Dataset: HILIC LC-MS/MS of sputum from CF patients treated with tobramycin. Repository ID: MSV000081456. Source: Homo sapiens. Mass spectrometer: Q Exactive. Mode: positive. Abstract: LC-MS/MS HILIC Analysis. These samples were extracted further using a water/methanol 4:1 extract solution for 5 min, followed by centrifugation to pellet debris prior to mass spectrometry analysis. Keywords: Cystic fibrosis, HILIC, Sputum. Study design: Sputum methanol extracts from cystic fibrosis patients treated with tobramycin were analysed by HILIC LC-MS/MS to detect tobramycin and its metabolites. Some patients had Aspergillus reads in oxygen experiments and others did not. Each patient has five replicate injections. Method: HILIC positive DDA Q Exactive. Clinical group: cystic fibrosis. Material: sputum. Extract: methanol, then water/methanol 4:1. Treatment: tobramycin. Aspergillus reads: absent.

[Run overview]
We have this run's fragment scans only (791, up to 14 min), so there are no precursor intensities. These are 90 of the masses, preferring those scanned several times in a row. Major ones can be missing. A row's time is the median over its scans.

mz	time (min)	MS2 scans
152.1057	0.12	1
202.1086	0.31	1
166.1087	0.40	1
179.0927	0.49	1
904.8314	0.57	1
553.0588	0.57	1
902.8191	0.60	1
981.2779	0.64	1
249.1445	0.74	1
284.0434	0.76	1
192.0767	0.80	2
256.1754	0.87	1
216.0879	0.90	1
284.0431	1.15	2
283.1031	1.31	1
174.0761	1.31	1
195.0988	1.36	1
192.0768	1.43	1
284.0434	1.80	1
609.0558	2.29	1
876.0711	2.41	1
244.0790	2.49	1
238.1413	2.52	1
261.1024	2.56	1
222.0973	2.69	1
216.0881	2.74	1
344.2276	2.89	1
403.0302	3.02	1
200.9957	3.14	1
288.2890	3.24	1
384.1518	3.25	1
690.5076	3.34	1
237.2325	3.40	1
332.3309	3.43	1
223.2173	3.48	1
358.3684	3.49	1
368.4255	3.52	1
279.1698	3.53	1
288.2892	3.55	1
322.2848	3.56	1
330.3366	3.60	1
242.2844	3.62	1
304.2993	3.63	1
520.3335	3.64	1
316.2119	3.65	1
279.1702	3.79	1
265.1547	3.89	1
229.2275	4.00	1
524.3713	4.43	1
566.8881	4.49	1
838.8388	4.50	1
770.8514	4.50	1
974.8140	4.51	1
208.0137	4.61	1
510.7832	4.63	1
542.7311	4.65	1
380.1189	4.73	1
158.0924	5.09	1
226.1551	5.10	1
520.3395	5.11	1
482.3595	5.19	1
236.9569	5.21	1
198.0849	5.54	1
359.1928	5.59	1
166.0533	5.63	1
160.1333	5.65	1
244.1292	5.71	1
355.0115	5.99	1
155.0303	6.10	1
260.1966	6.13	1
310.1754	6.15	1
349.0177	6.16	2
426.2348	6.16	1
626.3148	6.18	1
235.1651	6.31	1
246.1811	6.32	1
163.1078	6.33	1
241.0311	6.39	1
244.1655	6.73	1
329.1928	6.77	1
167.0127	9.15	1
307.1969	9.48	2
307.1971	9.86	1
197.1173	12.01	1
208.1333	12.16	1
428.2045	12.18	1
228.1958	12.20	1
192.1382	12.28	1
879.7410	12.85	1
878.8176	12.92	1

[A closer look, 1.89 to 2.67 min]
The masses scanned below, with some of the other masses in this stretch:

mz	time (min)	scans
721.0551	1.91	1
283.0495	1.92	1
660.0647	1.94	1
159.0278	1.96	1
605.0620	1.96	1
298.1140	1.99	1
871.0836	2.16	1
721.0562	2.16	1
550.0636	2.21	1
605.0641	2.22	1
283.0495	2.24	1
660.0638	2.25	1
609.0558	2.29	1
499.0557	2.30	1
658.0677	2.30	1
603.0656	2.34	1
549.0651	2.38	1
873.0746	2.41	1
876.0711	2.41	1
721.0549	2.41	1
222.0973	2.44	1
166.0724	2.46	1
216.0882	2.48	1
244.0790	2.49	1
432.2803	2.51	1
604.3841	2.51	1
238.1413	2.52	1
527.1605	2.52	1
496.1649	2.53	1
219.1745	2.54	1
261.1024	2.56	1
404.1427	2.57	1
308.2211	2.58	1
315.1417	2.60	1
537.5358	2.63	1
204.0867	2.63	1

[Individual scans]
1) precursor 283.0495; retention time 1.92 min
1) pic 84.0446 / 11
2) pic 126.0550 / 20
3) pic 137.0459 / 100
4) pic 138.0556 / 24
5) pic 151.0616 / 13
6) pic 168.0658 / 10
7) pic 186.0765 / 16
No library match. Tentative formulas, best first: C10H11N4O4S+ 0.87. If right, neutral C10H10N4O4S, [M+H]+. Under C10H11N4O4S+: assigned ions: 168.0658 C8H10NO3+, 151.0616 C6H7N4O+, 138.0556 C7H8NO2+, 137.0459 C5H5N4O+, 126.0550 C6H8NO2+, 84.0446 C4H6NO+.

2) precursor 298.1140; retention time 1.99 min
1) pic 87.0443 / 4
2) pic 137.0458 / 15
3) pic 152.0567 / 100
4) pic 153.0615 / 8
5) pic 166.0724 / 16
Ion formula probably C11H16N5O5+.
Fragment ions:
87.0443 = C4H7O2+
137.0458 = C5H5N4O+
152.0567 = C5H6N5O+
166.0724 = C6H8N5O+

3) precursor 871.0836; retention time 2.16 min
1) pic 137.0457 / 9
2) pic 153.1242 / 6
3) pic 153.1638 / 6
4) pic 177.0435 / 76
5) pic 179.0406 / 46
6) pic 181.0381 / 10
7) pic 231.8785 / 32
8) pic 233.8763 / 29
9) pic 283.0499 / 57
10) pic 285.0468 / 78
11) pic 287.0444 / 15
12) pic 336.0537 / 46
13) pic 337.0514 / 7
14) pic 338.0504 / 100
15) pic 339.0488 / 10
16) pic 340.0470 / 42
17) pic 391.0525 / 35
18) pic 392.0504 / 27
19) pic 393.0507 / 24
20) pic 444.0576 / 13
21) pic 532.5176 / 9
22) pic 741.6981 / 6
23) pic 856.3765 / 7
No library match. No formula scored well. Small ions: 153.1638 C11H21+, 137.0457 C5H5N4O+.

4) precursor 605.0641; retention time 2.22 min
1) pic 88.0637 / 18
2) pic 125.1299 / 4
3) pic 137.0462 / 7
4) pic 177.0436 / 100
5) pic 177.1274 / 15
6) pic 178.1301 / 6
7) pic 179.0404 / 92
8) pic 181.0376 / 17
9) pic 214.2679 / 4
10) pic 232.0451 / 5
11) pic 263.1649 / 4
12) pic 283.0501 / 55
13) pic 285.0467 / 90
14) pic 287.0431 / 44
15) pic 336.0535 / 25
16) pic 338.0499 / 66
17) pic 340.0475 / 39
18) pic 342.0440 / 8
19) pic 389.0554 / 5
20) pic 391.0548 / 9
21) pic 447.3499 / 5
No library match. Tentative formulas, best first: C24H21N4O11S2+ 0.08.

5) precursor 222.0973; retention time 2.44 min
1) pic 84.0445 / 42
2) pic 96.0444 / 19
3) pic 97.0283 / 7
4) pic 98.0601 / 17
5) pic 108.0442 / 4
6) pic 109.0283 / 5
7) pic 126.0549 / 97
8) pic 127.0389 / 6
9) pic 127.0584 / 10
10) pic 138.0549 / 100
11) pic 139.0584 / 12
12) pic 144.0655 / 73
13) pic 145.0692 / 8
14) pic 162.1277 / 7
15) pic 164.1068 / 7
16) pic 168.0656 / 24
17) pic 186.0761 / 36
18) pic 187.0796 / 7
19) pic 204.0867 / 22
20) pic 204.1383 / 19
N-acetylglucosamine, C8H15NO6, [M+H]+, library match (level 2). SMILES CC(=O)NC1C(O)OC(CO)C(O)C1O The isomer N-Acetyl-D-Mannosamine (CC(O)=NC(C=O)C(O)C(O)C(O)CO) fits about as well. Belongs to Organooxygen compounds.
Fragment ions:
84.0445 = C4H6NO+
96.0444 = C5H6NO+
97.0283 = C5H5O2+
98.0601 = C5H8NO+
108.0442 = C6H6NO+
109.0283 = C6H5O2+
126.0549 = C6H8NO2+
127.0389 = C6H7O3+
138.0549 = C7H8NO2+
144.0655 = C6H10NO3+ (loss of C2H6O3)
168.0656 = C8H10NO3+ (loss of 3 H2O)
186.0761 = C8H12NO4+ (loss of 2 H2O)
204.0867 = C8H14NO5+ (loss of H2O)

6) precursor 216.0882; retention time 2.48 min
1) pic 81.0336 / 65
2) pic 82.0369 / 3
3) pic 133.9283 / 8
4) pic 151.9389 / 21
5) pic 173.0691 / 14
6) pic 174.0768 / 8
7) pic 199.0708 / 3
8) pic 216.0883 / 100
[M+H]+ of C10H9N5O; probably kinetin, c1coc(CNc2[nH]cnc3ncnc2-3)c1 or a near isomer. Class: Imidazopyrimidines.
Fragment ions:
81.0336 = C5H5O+
173.0691 = C8H7N5+•
174.0768 = C8H8N5+ (loss of C2H2O)
216.0883 = precursor
Candidates for C10H9N5O [M+H]+, with the chance of each:
kinetin, c1coc(CNc2[nH]cnc3ncnc2-3)c1 0.37
N-(furan-2-ylmethyl)-1H-pyrazolo[5,4-d]pyrimidin-4-amine, c1coc(CN=c2ncnc3[nH][nH]cc2-3)c1 0.04
3-(furan-2-ylmethyl)-7H-purin-6-imine, N=c1ncn(Cc2ccco2)c2nc[nH]c12 0.04
not listed 0.55

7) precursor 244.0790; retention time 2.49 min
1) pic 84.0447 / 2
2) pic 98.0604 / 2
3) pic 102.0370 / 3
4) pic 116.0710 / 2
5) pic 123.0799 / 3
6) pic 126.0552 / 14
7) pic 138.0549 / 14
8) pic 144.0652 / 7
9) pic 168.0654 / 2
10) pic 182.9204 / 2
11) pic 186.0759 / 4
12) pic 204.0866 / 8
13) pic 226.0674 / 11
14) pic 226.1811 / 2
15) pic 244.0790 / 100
Elutes with scan 5, and together they fit one molecule, C8H15NO6, as [M+H]+ there and [M+Na]+ here. [M+Na]+ of C8H15NO6; probably N-acetylglucosamine, CC(=O)NC1C(O)OC(CO)C(O)C1O or a near isomer. Class: Organooxygen compounds.
Fragment ions:
84.0447 = C4H6NO+
98.0604 = C5H8NO+
116.0710 = C5H10NO2+
123.0799 = C8H11O+
126.0552 = C6H8NO2+
138.0549 = C7H8NO2+
144.0652 = C6H10NO3+
168.0654 = C8H10NO3+
186.0759 = C8H12NO4+
204.0866 = C8H14NO5+ (loss of HNaO)
244.0790 = precursor
Candidates for C8H15NO6 [M+Na]+, with the chance of each:
N-acetylglucosamine, CC(=O)NC1C(O)OC(CO)C(O)C1O 0.26
N-Acetyl-D-Mannosamine, CC(=O)NC(C=O)C(O)C(O)C(O)CO 0.10
CC(=O)NC1C(O)C(O)OC(CO)C1O 0.03
CN(C=O)C1C(O)OC(CO)C(O)C1O 0.03
not listed 0.58

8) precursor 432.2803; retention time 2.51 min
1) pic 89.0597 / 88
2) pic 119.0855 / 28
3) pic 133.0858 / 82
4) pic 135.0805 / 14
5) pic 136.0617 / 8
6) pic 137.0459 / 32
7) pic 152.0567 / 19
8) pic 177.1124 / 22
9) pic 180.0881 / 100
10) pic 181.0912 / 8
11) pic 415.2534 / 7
The ion is C18H42NO10+. Class: Organooxygen compounds.
Fragment ions:
89.0597 = C4H9O2+
119.0855 = C9H11+
133.0858 = C6H13O3+
135.0805 = C9H11O+
177.1124 = C8H17O4+
415.2534 = C18H39O10+ (loss of NH3)

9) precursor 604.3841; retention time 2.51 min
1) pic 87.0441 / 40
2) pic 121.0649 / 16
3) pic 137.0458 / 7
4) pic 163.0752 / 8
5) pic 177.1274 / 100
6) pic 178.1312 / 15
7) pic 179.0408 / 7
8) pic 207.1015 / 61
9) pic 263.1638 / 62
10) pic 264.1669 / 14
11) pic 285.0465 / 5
[M+NH4]+ of C34H50O8, probably Cc1cc(CCC(=O)OCCOCCOCCOC(=O)CCc2cc(C)c(O)c(C(C)(C)C)c2)cc(C(C)(C)C)c1O. Class: Benzene and substituted derivatives.
Fragment ions:
87.0441 = C4H7O2+
121.0649 = C8H9O+
163.0752 = C10H11O2+
177.1274 = C12H17O+ from *Cc1cc(C)c(O)c(C(C)(C)C)c1
207.1015 = C12H15O3+
263.1638 = C16H23O3+ from *CCOC(=O)CCc1cc(C)c(O)c(C(C)(C)C)c1
Candidates for C34H50O8 [M+NH4]+, with the chance of each:
Cc1cc(CCC(=O)OCCOCCOCCOC(=O)CCc2cc(C)c(O)c(C(C)(C)C)c2)cc(C(C)(C)C)c1O 0.85
not listed 0.15

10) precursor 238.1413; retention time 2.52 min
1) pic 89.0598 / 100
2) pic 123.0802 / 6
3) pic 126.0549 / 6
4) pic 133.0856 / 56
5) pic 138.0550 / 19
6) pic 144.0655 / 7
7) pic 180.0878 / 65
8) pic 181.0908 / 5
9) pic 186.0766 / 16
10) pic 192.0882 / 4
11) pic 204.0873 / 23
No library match. No formula scored well. Small ions: 144.0655 C6H10NO3+, 89.0598 C4H9O2+. Possible markers: 89.0598 (polyethylene glycol unit).

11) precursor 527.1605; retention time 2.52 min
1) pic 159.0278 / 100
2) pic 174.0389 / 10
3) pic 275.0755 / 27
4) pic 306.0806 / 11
The ion is C20H24N8NaO8+.
Fragment ions:
159.0278 = C5H4N4NaO+

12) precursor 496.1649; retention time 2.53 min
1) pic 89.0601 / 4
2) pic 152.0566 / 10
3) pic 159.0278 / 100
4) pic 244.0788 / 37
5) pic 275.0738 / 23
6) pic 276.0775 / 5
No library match. No formula scored well.

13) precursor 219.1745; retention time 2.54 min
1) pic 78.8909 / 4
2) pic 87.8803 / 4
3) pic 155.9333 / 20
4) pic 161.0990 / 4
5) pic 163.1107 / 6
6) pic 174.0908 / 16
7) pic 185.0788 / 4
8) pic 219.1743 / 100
Ion formula probably C15H23O+. This scan alone may not settle the call.

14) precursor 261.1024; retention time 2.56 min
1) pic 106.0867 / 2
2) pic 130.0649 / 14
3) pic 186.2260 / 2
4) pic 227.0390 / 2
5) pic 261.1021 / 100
C17H13N2O+; most likely C17H12N2O as [M+H]+. No structure assigned.
Fragment ions:
130.0649 = C9H8N+
261.1021 = precursor

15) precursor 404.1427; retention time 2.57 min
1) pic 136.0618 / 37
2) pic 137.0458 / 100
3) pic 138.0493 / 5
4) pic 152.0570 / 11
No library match. No formula scored well. Small ions: 137.0458 C5H5N4O+, 136.0618 C5H6N5+. Possible markers: 136.0618 (protonated adenine).

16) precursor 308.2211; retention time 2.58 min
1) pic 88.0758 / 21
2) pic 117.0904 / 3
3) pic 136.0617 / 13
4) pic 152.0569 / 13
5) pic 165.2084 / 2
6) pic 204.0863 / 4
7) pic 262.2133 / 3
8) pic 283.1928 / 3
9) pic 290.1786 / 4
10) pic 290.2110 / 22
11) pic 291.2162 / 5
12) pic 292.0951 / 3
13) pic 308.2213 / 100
Ion formula probably C18H30NO3+. This scan alone may not settle the call.

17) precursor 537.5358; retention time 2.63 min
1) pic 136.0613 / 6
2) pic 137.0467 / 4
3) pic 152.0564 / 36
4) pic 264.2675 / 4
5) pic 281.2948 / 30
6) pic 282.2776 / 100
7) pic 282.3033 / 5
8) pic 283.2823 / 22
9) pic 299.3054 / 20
Ion formula probably C34H69N2O2+. This scan alone may not settle the call.

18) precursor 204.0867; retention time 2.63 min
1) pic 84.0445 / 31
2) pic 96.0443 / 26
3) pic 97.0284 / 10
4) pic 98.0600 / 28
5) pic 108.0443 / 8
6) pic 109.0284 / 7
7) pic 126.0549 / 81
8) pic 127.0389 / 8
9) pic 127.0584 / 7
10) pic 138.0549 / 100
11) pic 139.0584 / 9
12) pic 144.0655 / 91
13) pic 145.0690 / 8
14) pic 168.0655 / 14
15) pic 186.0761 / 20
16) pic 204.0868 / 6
The ion is C8H14NO5+.
Fragment ions:
84.0445 = C4H6NO+
96.0443 = C5H6NO+
97.0284 = C5H5O2+
98.0600 = C5H8NO+
108.0443 = C6H6NO+
109.0284 = C6H5O2+
126.0549 = C6H8NO2+ (loss of C2H6O3)
127.0389 = C6H7O3+ (loss of C2H7NO2)
138.0549 = C7H8NO2+
144.0655 = C6H10NO3+ (loss of C2H4O2)
168.0655 = C8H10NO3+ (loss of 2 H2O)
186.0761 = C8H12NO4+ (loss of H2O)
204.0868 = precursor

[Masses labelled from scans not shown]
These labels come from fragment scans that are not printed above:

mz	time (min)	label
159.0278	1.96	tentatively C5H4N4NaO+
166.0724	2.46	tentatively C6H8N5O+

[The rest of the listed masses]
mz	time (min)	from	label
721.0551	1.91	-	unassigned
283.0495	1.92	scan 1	unassigned
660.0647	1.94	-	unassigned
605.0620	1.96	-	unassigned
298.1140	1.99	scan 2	tentatively C11H16N5O5+
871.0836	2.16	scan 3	unassigned
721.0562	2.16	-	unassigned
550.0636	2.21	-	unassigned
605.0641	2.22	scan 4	unassigned
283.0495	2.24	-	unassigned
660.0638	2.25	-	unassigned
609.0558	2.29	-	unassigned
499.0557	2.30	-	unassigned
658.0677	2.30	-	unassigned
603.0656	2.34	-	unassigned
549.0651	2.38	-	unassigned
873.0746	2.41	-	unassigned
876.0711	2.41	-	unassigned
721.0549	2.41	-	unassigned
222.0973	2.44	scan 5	putatively N-acetylglucosamine or an isomer, C8H15NO6 [M+H]+
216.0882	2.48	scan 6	likely kinetin or an isomer, C10H9N5O [M+H]+
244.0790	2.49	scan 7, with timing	probably [M+Na]+ of the molecule that gives 222.0973 (putatively N-acetylglucosamine or an isomer)
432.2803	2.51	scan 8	C18H42NO10+
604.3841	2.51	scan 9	likely Cc1cc(CCC(=O)OCCOCCOCCOC(=O)CCc2cc(C)c(O)c(C(C)(C)C)c2)cc(C(C)(C)C)c1O, C34H50O8 [M+NH4]+, usually a lab contaminant
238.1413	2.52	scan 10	unassigned
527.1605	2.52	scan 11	C20H24N8NaO8+
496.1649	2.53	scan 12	unassigned
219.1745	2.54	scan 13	tentatively C15H23O+
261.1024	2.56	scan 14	probably C17H12N2O [M+H]+
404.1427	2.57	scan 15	unassigned
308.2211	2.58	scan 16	tentatively C18H30NO3+
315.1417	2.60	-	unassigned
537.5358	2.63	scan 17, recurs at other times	tentatively C34H69N2O2+ (perhaps background, or a peak's tail)
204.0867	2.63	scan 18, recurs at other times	C8H14NO5+ (perhaps background, or a peak's tail)

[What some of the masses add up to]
- At 2.44 min, 2 masses probably come from one molecule, putatively N-acetylglucosamine or an isomer (C8H15NO6): 222.0973 [M+H]+ and 244.0790 [M+Na]+.